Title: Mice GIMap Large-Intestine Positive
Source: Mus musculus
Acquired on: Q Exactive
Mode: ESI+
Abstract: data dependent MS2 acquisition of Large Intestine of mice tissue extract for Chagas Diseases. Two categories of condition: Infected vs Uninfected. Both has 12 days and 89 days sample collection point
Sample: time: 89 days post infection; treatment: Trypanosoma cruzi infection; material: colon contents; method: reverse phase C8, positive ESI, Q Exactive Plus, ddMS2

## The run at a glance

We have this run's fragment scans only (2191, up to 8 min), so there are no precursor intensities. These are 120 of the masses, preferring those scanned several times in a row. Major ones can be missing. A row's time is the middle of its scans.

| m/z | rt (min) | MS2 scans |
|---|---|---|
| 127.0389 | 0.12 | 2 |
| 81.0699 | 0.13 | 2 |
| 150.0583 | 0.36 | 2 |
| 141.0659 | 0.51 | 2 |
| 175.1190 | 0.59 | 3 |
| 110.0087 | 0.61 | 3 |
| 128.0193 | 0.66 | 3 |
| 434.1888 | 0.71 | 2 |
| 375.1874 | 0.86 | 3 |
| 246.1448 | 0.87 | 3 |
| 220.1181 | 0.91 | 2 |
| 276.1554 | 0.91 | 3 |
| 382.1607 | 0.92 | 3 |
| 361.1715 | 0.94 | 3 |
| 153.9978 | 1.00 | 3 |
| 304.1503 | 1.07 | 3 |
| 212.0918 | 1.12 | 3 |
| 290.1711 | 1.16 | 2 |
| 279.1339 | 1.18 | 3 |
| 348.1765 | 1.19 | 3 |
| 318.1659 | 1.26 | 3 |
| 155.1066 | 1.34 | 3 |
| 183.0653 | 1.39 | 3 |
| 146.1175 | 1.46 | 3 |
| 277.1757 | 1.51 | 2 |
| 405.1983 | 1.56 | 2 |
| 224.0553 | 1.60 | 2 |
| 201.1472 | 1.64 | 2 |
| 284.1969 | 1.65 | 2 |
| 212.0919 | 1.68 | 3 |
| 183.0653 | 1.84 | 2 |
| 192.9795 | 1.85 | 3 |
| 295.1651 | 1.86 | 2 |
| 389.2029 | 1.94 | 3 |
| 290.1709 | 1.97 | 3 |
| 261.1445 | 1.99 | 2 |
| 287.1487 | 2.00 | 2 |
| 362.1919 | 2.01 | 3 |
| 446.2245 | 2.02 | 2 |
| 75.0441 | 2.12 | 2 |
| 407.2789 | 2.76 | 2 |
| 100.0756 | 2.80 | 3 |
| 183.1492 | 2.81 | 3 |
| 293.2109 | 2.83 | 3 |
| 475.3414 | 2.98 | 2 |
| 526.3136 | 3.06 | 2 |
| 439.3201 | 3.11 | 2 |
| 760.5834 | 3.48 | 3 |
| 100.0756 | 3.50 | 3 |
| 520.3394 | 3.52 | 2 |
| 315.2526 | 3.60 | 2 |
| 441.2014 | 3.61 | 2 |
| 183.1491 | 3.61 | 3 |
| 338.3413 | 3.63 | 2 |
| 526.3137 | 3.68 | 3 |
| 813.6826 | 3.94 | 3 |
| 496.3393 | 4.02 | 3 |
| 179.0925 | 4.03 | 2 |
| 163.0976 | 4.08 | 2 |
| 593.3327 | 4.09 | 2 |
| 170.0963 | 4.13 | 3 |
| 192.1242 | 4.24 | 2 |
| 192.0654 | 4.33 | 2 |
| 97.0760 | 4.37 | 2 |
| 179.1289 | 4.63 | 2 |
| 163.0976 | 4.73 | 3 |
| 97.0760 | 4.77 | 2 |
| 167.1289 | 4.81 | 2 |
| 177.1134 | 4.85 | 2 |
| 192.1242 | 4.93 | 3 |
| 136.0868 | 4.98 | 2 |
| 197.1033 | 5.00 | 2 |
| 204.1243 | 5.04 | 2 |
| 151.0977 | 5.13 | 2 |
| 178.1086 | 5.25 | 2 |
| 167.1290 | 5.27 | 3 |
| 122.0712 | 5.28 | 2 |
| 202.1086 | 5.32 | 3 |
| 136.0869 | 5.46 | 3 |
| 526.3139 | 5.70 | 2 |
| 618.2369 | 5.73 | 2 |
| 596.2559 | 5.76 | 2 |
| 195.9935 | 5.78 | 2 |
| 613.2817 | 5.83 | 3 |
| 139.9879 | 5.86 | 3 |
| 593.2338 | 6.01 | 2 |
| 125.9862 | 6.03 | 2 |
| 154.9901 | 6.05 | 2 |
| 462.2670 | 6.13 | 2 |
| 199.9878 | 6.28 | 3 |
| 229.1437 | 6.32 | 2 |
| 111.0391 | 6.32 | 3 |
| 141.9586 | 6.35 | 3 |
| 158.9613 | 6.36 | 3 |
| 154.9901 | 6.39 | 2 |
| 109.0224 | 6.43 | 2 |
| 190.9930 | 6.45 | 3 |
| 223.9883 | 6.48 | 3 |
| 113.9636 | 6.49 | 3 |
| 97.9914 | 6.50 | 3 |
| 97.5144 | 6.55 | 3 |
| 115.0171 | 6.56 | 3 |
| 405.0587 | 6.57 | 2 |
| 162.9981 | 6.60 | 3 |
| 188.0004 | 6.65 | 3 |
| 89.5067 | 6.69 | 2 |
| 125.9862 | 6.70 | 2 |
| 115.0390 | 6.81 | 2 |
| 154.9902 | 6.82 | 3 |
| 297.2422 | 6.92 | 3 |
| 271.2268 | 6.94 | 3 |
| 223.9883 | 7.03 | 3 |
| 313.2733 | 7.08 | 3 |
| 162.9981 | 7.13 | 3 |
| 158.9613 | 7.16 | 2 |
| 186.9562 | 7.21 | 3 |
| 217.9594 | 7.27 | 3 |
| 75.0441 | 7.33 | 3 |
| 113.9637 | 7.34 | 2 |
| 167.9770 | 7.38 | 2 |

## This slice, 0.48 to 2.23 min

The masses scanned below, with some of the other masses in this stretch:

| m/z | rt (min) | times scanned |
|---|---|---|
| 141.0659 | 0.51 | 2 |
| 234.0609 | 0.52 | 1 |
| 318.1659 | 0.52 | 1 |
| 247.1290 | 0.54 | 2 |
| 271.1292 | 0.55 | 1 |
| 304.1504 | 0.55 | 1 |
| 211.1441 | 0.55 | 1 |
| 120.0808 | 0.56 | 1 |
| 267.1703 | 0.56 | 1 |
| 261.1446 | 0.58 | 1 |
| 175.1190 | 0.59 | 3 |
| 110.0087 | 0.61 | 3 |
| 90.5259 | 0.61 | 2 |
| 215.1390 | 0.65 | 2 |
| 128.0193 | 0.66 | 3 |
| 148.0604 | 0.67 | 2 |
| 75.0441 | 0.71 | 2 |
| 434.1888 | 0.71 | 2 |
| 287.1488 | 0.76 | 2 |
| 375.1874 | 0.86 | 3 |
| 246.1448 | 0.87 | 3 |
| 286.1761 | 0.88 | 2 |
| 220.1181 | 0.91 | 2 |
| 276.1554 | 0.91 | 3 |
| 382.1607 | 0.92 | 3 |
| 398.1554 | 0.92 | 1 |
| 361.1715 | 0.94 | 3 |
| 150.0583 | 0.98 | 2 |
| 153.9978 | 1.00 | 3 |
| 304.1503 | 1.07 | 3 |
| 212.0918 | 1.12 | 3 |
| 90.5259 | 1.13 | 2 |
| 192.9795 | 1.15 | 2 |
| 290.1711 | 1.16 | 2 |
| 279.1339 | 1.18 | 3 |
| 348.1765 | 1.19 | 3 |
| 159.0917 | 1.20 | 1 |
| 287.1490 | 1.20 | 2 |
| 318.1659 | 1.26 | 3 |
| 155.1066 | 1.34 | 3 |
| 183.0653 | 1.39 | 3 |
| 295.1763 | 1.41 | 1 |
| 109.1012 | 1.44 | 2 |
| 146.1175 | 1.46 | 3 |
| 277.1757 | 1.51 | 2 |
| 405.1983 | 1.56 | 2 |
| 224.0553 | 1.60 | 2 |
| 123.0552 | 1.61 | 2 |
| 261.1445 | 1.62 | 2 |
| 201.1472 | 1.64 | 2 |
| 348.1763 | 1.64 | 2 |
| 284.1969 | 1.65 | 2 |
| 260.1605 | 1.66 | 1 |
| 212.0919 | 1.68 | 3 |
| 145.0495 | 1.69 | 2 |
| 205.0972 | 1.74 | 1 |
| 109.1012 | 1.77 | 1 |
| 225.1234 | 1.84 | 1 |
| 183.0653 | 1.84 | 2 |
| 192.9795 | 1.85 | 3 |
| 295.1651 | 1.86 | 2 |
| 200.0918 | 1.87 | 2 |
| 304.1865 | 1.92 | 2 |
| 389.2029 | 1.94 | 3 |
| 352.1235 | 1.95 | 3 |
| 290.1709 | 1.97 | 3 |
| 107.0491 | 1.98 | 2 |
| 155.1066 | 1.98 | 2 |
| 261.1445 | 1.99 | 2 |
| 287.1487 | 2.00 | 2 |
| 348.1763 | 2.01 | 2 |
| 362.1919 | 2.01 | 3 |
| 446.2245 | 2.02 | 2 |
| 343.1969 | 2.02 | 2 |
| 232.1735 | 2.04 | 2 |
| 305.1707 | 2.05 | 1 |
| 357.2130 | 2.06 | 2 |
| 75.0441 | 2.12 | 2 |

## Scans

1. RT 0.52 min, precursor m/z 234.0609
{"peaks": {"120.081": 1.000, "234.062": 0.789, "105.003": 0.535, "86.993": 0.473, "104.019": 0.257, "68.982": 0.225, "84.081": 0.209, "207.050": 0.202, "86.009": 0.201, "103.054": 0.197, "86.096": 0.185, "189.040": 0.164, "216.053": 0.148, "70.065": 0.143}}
Losses from the precursor: HCN to 207.050, CH3NO to 189.040. Low-mass fragments fit 70.065 C4H8N+.

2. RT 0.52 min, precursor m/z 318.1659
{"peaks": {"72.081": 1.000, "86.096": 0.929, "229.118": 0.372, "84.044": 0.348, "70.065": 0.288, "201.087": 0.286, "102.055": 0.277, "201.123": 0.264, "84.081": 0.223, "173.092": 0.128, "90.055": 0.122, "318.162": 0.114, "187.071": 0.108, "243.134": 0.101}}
C13H24N3O6+; most likely C13H23N3O6 as [M+H]+. No structure assigned.
Peak formulas, by exact mass:
  70.065: C4H8N+
  72.081: C4H10N+
  84.044: C4H6NO+
  84.081: C5H10N+
  86.096: C5H12N+
  90.055: C3H8NO2+
  102.055: C4H8NO2+
  173.092: C7H13N2O3+
  187.071: C7H11N2O4+
  201.087: C8H13N2O4+
  201.123: C9H17N2O3+
  229.118: C10H17N2O4+
  243.134: C11H19N2O4+

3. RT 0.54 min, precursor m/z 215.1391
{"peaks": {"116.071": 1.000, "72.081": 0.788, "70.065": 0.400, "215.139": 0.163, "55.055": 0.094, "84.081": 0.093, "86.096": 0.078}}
Putatively Valylproline (C10H18N2O3, [M+H]+): CC(C)C(N)C(=O)N1CCCC1C(=O)O. Class: Organic acids and derivatives > Carboxylic acids and derivatives.
Peak formulas, by exact mass:
  55.055: C4H7+
  70.065: C4H8N+ pyrrolinium (proline/pyrrolidine immonium)
  72.081: C4H10N+ valine immonium
  84.081: C5H10N+
  86.096: C5H12N+
  116.071: C5H10NO2+ from *N1CCCC1C(=O)O
  215.139: C10H19N2O3+ (precursor)

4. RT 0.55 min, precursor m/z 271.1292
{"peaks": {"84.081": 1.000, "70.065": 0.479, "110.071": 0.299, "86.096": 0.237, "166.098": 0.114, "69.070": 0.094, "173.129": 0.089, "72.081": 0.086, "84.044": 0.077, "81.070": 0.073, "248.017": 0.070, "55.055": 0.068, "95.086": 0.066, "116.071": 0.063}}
Best ion formula, uncertain: C12H19N2O5+. This ion alone may not settle the call.
Peak formulas, by exact mass:
  55.055: C4H7+
  69.070: C5H9+
  70.065: C4H8N+
  72.081: C4H10N+
  81.070: C6H9+
  84.044: C4H6NO+
  84.081: C5H10N+
  86.096: C5H12N+
  95.086: C7H11+
  116.071: C5H10NO2+
  173.129: C8H17N2O2+

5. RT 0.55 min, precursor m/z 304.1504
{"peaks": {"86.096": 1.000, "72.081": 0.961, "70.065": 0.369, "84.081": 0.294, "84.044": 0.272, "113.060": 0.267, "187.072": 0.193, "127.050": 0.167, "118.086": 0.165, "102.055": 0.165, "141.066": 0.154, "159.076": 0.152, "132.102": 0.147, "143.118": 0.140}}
C12H22N3O6+; most likely C12H21N3O6 as [M+H]+. No structure assigned.
Ranked candidates for C12H21N3O6 [M+H]+:
  Gly-Asp-Ile, CCC(C)C(NC(=O)C(CC(=O)O)NC(=O)CN)C(=O)O 0.08
  Gly-Asp-Leu, CC(C)CC(NC(=O)C(CC(=O)O)NC(=O)CN)C(=O)O 0.05
  not listed 0.87
Peak formulas, by exact mass:
  70.065: C4H8N+
  72.081: C4H10N+
  84.044: C4H6NO+
  84.081: C5H10N+
  86.096: C5H12N+
  102.055: C4H8NO2+
  113.060: C6H9O2+
  118.086: C5H12NO2+
  127.050: C5H7N2O2+
  132.102: C6H14NO2+
  141.066: C6H9N2O2+
  143.118: C7H15N2O+
  159.076: C6H11N2O3+
  187.072: C7H11N2O4+

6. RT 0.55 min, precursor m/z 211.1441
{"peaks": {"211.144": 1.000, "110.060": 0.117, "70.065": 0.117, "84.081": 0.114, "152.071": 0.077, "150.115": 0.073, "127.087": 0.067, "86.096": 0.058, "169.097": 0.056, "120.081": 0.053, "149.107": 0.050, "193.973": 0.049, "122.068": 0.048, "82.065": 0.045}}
Best ion formula, uncertain: C11H19N2O2+.
Peak formulas, by exact mass:
  70.065: C4H8N+
  82.065: C5H8N+
  84.081: C5H10N+
  86.096: C5H12N+
  110.060: C6H8NO+
  120.081: C8H10N+
  127.087: C6H11N2O+
  149.107: C9H13N2+
  150.115: C9H14N2+•
  152.071: C8H10NO2+
  169.097: C8H13N2O2+
  211.144: C11H19N2O2+ (precursor)

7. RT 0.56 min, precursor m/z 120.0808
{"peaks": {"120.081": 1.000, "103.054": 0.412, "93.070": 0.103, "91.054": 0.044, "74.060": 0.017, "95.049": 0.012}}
The ion is C8H10N+. May be an in-source fragment.
Peak formulas, by exact mass:
  91.054: C7H7+
  93.070: C7H9+
  103.054: C8H7+
  120.081: C8H10N+ (precursor)

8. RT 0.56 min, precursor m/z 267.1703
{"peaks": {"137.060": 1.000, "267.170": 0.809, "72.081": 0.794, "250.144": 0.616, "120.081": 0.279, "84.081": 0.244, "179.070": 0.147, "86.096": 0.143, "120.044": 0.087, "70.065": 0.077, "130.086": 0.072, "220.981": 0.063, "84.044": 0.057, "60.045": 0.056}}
The ion is C14H23N2O3+. Class: Phenols.
Peak formulas, by exact mass:
  60.045: C2H6NO+
  70.065: C4H8N+
  72.081: C4H10N+
  84.044: C4H6NO+
  84.081: C5H10N+
  86.096: C5H12N+
  120.044: C7H6NO+
  120.081: C8H10N+
  130.086: C6H12NO2+
  137.060: C8H9O2+
  179.070: C10H11O3+
  250.144: C14H20NO3+
  267.170: C14H23N2O3+ (precursor)

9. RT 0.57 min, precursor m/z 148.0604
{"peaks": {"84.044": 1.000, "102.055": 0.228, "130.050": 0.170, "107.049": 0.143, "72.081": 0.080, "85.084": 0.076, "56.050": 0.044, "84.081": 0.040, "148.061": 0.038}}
Level 2: glutamic acid | C5H9NO4 | [M+H]+ | NC(CCC(=O)O)C(=O)O. Compound class: Organic acids and derivatives > Carboxylic acids and derivatives.
Peak formulas, by exact mass:
  56.050: C3H6N+
  84.044: C4H6NO+
  102.055: C4H8NO2+
  130.050: C5H8NO3+
  148.061: C5H10NO4+ (precursor)

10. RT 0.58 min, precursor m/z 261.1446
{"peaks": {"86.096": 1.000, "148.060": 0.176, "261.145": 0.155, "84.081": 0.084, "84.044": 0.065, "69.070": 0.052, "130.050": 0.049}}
C11H20N2O5, seen as [M+H]+. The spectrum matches Leu-Glu, C(C(C)C)C(N)C(=O)NC(CCC(=O)O)C(=O)O (MSI level 2). A positional isomer or stereoisomer could give the same spectrum. Class: Organic acids and derivatives / Carboxylic acids and derivatives.
Peak formulas, by exact mass:
  69.070: C5H9+
  84.044: C4H6NO+
  84.081: C5H10N+
  86.096: C5H12N+
  130.050: C5H8NO3+
  148.060: C5H10NO4+
  261.145: C11H21N2O5+ (precursor)

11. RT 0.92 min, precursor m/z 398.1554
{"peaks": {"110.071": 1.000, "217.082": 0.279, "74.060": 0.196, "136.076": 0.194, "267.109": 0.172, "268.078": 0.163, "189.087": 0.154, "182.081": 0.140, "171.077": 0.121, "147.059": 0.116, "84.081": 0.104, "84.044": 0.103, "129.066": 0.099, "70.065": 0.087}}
C17H24N3O8+; most likely C17H23N3O8 as [M+H]+. No structure assigned.
Peak formulas, by exact mass:
  70.065: C4H8N+
  74.060: C3H8NO+
  84.044: C4H6NO+
  84.081: C5H10N+
  110.071: C5H8N3+
  129.066: C5H9N2O2+
  136.076: C8H10NO+
  171.077: C7H11N2O3+
  182.081: C9H12NO3+
  189.087: C7H13N2O4+
  217.082: C8H13N2O5+
  268.078: C7H14N3O8+

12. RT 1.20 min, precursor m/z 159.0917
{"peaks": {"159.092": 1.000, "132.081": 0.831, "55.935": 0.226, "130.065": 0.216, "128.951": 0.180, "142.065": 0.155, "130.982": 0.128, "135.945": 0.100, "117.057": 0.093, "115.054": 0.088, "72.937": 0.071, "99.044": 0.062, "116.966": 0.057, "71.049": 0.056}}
The ion is C10H11N2+.
Ranked candidates for C10H12N2O [M+H-H2O]+:
  2-amino-1-(1H-indol-3-yl)ethanol, NCC(O)c1c[nH]c2ccccc12 0.11
  not listed 0.89
Peak formulas, by exact mass:
  115.054: C9H7+
  117.057: C8H7N+•
  130.065: C9H8N+
  132.081: C9H10N+
  142.065: C10H8N+
  159.092: C10H11N2+ (precursor)

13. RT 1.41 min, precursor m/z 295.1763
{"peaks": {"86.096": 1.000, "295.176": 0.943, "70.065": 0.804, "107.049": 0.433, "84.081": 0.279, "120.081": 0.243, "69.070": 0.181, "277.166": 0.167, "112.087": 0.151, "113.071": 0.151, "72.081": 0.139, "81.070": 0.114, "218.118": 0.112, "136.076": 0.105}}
Best ion formula, uncertain: C14H23N4O3+.
Peak formulas, by exact mass:
  69.070: C5H9+
  70.065: C4H8N+
  72.081: C4H10N+
  81.070: C6H9+
  84.081: C5H10N+
  86.096: C5H12N+
  107.049: C7H7O+
  112.087: C5H10N3+
  113.071: C5H9N2O+
  120.081: C8H10N+
  136.076: C8H10NO+
  218.118: C13H16NO2+
  277.166: C14H21N4O2+
  295.176: C14H23N4O3+ (precursor)

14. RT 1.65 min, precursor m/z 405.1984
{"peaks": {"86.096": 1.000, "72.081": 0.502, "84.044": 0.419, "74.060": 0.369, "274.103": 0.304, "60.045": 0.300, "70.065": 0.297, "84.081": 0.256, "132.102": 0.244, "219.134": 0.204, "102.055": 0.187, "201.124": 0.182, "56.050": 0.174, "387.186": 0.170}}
C16H29N4O8+; most likely C16H28N4O8 as [M+H]+. No structure assigned. Class: Polypeptides.
Peak formulas, by exact mass:
  56.050: C3H6N+
  60.045: C2H6NO+
  70.065: C4H8N+
  72.081: C4H10N+
  74.060: C3H8NO+
  84.044: C4H6NO+
  84.081: C5H10N+
  86.096: C5H12N+
  102.055: C4H8NO2+
  132.102: C6H14NO2+
  201.124: C9H17N2O3+
  219.134: C9H19N2O4+
  274.103: C10H16N3O6+
  387.186: C16H27N4O7+

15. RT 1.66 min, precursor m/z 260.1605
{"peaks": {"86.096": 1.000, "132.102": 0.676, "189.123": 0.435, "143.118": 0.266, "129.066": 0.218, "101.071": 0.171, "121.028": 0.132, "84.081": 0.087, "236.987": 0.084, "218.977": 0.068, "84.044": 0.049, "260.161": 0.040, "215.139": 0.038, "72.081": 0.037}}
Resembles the [M+H]+ spectrum of Gly-Ile (CCC(C)C(NC(=O)CN)C(=O)O, m/z 189.1234); the precursor differs by +C3H5NO. Likely C11H21N3O4, observed as [M+H]+. The link is tentative.
Peak formulas, by exact mass:
  72.081: C4H10N+
  84.044: C4H6NO+
  84.081: C5H10N+
  86.096: C5H12N+
  132.102: C6H14NO2+
  143.118: C7H15N2O+
  189.123: C8H17N2O3+
  215.139: C10H19N2O3+
  260.161: C11H22N3O4+ (precursor)

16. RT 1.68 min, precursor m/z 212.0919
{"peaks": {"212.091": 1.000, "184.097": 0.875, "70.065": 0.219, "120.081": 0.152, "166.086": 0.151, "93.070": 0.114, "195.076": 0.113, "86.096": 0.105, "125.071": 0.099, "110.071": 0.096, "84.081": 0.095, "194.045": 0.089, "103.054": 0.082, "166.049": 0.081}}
The ion is C10H14NO4+.
Peak formulas, by exact mass:
  70.065: C4H8N+
  84.081: C5H10N+
  93.070: C7H9+
  103.054: C8H7+
  120.081: C8H10N+
  166.049: C8H8NO3+
  166.086: C9H12NO2+
  184.097: C9H14NO3+
  212.091: C10H14NO4+ (precursor)

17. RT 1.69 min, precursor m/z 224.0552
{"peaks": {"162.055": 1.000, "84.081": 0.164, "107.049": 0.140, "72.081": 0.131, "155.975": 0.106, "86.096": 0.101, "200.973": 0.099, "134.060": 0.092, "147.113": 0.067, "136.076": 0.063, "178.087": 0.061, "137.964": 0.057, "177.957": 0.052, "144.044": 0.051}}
The ion is C10H10NO5+.
Peak formulas, by exact mass:
  107.049: C7H7O+
  134.060: C8H8NO+
  136.076: C8H10NO+
  144.044: C9H6NO+
  162.055: C9H8NO2+

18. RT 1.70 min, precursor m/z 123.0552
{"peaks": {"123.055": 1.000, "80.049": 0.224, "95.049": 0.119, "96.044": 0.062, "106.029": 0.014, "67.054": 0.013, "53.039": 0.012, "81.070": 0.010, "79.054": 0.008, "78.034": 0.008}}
Tentative: Nicotinamide (C6H6N2O, [M+H]+), NC(=O)c1cccnc1, or a close isomer. The isomer Isonicotinamide (NC(=O)c1ccncc1) fits about as well. Belongs to Organoheterocyclic compounds > Pyridines and derivatives.
Peak formulas, by exact mass:
  53.039: C4H5+
  78.034: C5H4N+
  80.049: C5H6N+
  96.044: C5H6NO+
  106.029: C6H4NO+
  123.055: C6H7N2O+ (precursor)

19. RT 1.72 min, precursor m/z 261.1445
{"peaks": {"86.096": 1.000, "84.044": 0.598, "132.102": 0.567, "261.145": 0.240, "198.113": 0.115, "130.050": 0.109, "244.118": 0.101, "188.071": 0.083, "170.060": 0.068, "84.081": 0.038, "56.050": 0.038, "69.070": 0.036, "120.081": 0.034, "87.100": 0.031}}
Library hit: gamma-Glutamylleucine; C11H20N2O5; [M+H]+; CC(C)CC(NC(=O)CCC(N)C(=O)O)C(=O)O. No standard was run, so an isomer is possible. Class: Organic acids and derivatives / Carboxylic acids and derivatives.
Peak formulas, by exact mass:
  56.050: C3H6N+
  84.044: C4H6NO+
  86.096: C5H12N+
  130.050: C5H8NO3+
  132.102: C6H14NO2+
  198.113: C10H16NO3+
  244.118: C11H18NO5+
  261.145: C11H21N2O5+ (precursor)

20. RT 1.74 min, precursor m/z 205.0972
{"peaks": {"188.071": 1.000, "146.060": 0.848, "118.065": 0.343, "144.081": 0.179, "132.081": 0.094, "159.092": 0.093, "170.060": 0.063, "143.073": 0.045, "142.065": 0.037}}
Neutral formula C11H12N2O2 ([M+H]+); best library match Tryptophan, SMILES NC(Cc1c[nH]c2ccccc12)C(=O)O. (Organoheterocyclic compounds / Indoles and derivatives).
Peak formulas, by exact mass:
  118.065: C8H8N+ from *c1c[nH]c2ccccc12
  132.081: C9H10N+ from *Cc1c[nH]c2ccccc12
  142.065: C10H8N+
  144.081: C10H10N+
  146.060: C9H8NO+
  159.092: C10H11N2+ tryptophan immonium
  170.060: C11H8NO+
  188.071: C11H10NO2+

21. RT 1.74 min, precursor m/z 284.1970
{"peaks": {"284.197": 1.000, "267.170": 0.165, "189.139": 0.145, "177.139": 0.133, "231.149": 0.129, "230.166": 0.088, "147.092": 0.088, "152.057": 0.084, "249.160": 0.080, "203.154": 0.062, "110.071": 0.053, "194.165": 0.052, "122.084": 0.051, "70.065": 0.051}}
Best ion formula, uncertain: C14H26N3O3+.
Peak formulas, by exact mass:
  70.065: C4H8N+
  110.071: C5H8N3+
  122.084: C7H10N2+•
  147.092: C9H11N2+
  177.139: C11H17N2+
  189.139: C12H17N2+
  194.165: C11H20N3+
  203.154: C13H19N2+
  230.166: C14H20N3+
  231.149: C14H19N2O+
  249.160: C14H21N2O2+
  267.170: C14H23N2O3+
  284.197: C14H26N3O3+ (precursor)

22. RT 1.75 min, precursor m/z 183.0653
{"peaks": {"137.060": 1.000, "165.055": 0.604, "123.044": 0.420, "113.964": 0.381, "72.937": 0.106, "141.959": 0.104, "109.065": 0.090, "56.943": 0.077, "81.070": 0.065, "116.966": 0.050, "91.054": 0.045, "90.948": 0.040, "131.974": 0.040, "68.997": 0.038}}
C9H11O4+; most likely C9H10O4 as [M+H]+. No structure assigned.
Ranked candidates for C9H10O4 [M+H]+:
  3,5-Dihydroxyphenylpropionoic acid, O=C(O)CCc1cc(O)cc(O)c1 0.49
  Dictyofuran A, Cc1cc2c(o1)CC(O)C(O)C2=O 0.04
  not listed 0.47
Peak formulas, by exact mass:
  81.070: C6H9+
  91.054: C7H7+
  109.065: C7H9O+
  123.044: C7H7O2+
  137.060: C8H9O2+
  165.055: C9H9O3+

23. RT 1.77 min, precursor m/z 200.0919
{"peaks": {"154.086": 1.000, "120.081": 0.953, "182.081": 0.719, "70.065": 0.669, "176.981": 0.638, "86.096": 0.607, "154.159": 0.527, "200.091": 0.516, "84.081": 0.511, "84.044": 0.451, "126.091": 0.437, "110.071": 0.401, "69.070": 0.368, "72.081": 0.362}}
The ion is C9H14NO4+.
Peak formulas, by exact mass:
  69.070: C5H9+
  70.065: C4H8N+
  72.081: C4H10N+
  84.044: C4H6NO+
  84.081: C5H10N+
  86.096: C5H12N+
  120.081: C8H10N+
  126.091: C7H12NO+
  154.086: C8H12NO2+
  182.081: C9H12NO3+
  200.091: C9H14NO4+ (precursor)

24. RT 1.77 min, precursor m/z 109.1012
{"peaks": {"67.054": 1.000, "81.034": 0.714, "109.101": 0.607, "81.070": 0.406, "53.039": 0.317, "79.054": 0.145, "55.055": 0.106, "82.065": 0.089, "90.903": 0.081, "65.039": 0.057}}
The ion is C8H13+.
Peak formulas, by exact mass:
  53.039: C4H5+
  55.055: C4H7+
  65.039: C5H5+
  67.054: C5H7+
  79.054: C6H7+
  81.070: C6H9+
  109.101: C8H13+ (precursor)

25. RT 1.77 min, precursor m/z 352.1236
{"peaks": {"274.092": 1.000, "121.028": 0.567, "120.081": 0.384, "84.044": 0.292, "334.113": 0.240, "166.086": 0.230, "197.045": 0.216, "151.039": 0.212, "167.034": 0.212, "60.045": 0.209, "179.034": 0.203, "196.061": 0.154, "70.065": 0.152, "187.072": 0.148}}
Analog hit: Aceneuramic acid | CC(=O)NC(C(O)CC(=O)C(=O)O)C(O)C(O)C(O)CO | [M+H]+ | delta +42.0106 | +C2H2O. That gives C13H21NO10 ([M+H]+). The link is tentative.
Peak formulas, by exact mass:
  60.045: C2H6NO+
  84.044: C4H6NO+
  121.028: C7H5O2+
  151.039: C8H7O3+
  167.034: C8H7O4+
  179.034: C9H7O4+
  274.092: C11H16NO7+
  334.113: C13H20NO9+

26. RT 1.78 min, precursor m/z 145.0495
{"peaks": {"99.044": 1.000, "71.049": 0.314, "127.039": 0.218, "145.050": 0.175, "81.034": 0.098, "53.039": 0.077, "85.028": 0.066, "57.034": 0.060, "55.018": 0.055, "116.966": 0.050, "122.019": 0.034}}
The ion is C6H9O4+.
Peak formulas, by exact mass:
  53.039: C4H5+
  55.018: C3H3O+
  57.034: C3H5O+
  71.049: C4H7O+
  81.034: C5H5O+
  85.028: C4H5O2+
  99.044: C5H7O2+
  127.039: C6H7O3+
  145.050: C6H9O4+ (precursor)

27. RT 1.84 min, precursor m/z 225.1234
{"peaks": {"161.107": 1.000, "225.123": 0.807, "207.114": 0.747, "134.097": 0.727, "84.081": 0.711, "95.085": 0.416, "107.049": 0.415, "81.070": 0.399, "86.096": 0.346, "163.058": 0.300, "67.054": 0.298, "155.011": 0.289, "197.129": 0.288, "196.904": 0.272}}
The ion is C11H17N2O3+.
Peak formulas, by exact mass:
  67.054: C5H7+
  81.070: C6H9+
  84.081: C5H10N+
  86.096: C5H12N+
  95.085: C7H11+
  107.049: C7H7O+
  134.097: C9H12N+
  161.107: C10H13N2+
  197.129: C10H17N2O2+
  225.123: C11H17N2O3+ (precursor)

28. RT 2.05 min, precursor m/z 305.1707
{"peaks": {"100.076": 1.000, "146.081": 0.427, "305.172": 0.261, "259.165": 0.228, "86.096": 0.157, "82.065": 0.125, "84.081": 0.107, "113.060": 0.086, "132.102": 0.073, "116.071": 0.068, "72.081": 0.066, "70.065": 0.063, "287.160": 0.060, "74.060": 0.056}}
C13H25N2O6+; most likely C13H24N2O6 as [M+H]+. No structure assigned. Class: Carboxylic acids and derivatives.
Ranked candidates for C13H24N2O6 [M+H]+:
  CCC(C)C(NC(=O)C(NC(C)C(=O)O)C(C)O)C(=O)O (in silico) 0.05
  CCC(C)C(NC(=O)C(C)NC(C(=O)O)C(C)O)C(=O)O (in silico) 0.05
  not listed 0.90
Peak formulas, by exact mass:
  70.065: C4H8N+
  72.081: C4H10N+
  74.060: C3H8NO+
  82.065: C5H8N+
  84.081: C5H10N+
  86.096: C5H12N+
  100.076: C5H10NO+
  113.060: C6H9O2+
  116.071: C5H10NO2+
  132.102: C6H14NO2+
  146.081: C6H12NO3+
  259.165: C12H23N2O4+
  287.160: C13H23N2O5+
  305.172: C13H25N2O6+ (precursor)

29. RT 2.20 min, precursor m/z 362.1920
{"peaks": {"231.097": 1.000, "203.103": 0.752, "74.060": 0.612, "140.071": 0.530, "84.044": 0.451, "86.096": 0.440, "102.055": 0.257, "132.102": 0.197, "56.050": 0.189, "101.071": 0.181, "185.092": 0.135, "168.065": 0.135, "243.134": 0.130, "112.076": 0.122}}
C15H28N3O7+; most likely C15H27N3O7 as [M+H]+. No structure assigned. Class: Polypeptides.
Ranked candidates for C15H27N3O7 [M+H]+:
  Thr-Glu-Leu, CC(C)CC(NC(=O)C(CCC(=O)O)NC(=O)C(N)C(C)O)C(=O)O 0.25
  Thr-Glu-Ile, CCC(C)C(NC(=O)C(CCC(=O)O)NC(=O)C(N)C(C)O)C(=O)O 0.09
  not listed 0.66
Peak formulas, by exact mass:
  56.050: C3H6N+
  74.060: C3H8NO+
  84.044: C4H6NO+
  86.096: C5H12N+
  101.071: C4H9N2O+
  102.055: C4H8NO2+
  112.076: C6H10NO+
  132.102: C6H14NO2+
  140.071: C7H10NO2+
  168.065: C8H10NO3+
  185.092: C8H13N2O3+
  203.103: C8H15N2O4+
  231.097: C9H15N2O5+
  243.134: C11H19N2O4+

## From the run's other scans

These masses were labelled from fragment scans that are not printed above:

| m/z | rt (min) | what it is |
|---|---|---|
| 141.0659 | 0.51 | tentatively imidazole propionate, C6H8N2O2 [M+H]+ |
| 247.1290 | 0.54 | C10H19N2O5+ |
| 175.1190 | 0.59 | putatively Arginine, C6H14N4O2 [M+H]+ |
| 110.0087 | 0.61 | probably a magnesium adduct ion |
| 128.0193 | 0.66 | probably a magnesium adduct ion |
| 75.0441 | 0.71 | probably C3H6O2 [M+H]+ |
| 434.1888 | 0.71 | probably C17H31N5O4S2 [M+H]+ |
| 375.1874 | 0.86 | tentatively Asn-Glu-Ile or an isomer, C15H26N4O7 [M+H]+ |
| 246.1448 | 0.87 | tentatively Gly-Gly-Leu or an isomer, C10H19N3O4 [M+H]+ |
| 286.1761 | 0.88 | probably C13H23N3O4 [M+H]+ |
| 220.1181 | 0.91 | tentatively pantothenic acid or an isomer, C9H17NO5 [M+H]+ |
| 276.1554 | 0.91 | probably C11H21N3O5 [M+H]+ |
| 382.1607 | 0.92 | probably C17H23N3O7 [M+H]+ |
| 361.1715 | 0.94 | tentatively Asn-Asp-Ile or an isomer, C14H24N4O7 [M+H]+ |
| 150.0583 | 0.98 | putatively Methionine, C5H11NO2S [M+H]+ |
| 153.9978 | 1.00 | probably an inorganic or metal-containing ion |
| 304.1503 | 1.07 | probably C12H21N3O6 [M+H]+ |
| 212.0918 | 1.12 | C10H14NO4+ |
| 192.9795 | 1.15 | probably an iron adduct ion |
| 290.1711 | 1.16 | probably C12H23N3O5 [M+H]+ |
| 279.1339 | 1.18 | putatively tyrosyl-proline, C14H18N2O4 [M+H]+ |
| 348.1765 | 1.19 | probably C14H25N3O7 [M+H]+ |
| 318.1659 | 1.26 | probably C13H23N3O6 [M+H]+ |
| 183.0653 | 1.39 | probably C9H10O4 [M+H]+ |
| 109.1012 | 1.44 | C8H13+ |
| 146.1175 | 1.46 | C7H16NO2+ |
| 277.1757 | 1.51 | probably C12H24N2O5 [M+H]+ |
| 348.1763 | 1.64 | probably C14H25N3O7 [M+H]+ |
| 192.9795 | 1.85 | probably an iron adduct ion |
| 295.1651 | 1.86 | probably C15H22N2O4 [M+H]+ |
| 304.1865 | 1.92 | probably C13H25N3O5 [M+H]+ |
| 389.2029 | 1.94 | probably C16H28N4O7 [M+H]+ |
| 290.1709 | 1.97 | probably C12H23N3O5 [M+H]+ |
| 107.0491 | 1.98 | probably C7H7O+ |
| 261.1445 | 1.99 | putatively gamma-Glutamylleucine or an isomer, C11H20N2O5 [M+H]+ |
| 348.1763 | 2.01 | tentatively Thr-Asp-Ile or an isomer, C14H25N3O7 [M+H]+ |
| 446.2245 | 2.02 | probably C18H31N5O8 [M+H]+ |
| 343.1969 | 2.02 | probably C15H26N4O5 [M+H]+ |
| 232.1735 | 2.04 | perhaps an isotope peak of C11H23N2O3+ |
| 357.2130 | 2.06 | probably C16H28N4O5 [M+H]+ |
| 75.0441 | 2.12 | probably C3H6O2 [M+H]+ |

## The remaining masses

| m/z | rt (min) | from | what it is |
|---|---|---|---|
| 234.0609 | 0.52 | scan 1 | not assigned |
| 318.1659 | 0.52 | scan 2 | probably C13H23N3O6 [M+H]+ |
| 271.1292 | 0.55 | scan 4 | tentatively C12H19N2O5+ |
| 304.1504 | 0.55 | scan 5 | probably C12H21N3O6 [M+H]+ |
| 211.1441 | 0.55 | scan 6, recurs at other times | tentatively C11H19N2O2+ (perhaps background, or a peak's tail) |
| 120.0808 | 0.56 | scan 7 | C8H10N+ |
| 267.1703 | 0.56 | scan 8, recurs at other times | C14H23N2O3+ (perhaps background, or a peak's tail) |
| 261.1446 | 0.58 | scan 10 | putatively Leu-Glu or an isomer, C11H20N2O5 [M+H]+ |
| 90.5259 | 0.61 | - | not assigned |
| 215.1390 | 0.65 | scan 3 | putatively Valylproline, C10H18N2O3 [M+H]+ |
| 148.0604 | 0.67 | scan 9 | putatively glutamic acid, C5H9NO4 [M+H]+ |
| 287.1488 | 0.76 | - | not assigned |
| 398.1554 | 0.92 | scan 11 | probably C17H23N3O8 [M+H]+ |
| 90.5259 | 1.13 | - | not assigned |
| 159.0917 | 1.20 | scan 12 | C10H11N2+ |
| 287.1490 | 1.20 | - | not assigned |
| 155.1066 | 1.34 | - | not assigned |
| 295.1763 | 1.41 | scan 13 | tentatively C14H23N4O3+ |
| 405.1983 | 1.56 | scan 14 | probably C16H28N4O8 [M+H]+ |
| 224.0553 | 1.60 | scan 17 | C10H10NO5+ |
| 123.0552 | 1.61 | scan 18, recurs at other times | tentatively Nicotinamide or an isomer, C6H6N2O [M+H]+ (perhaps background, or a peak's tail) |
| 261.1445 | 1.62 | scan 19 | putatively gamma-Glutamylleucine or an isomer, C11H20N2O5 [M+H]+ |
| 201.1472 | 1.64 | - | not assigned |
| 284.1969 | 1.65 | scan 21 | tentatively C14H26N3O3+ |
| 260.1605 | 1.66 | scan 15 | probably C11H21N3O4 [M+H]+ |
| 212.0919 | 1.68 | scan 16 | C10H14NO4+ |
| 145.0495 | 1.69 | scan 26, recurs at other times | C6H9O4+ (perhaps background, or a peak's tail) |
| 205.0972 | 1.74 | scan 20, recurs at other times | putatively Tryptophan, C11H12N2O2 [M+H]+ (perhaps background, or a peak's tail) |
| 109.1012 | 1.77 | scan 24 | C8H13+ |
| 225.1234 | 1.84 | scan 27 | C11H17N2O3+ |
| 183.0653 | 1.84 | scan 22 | probably C9H10O4 [M+H]+ |
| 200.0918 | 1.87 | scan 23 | C9H14NO4+ |
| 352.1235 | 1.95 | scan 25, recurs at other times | probably C13H21NO10 [M+H]+ (perhaps background, or a peak's tail) |
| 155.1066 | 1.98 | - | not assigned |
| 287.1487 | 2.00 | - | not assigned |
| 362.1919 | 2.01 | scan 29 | probably C15H27N3O7 [M+H]+ |
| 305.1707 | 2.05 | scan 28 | probably C13H24N2O6 [M+H]+ |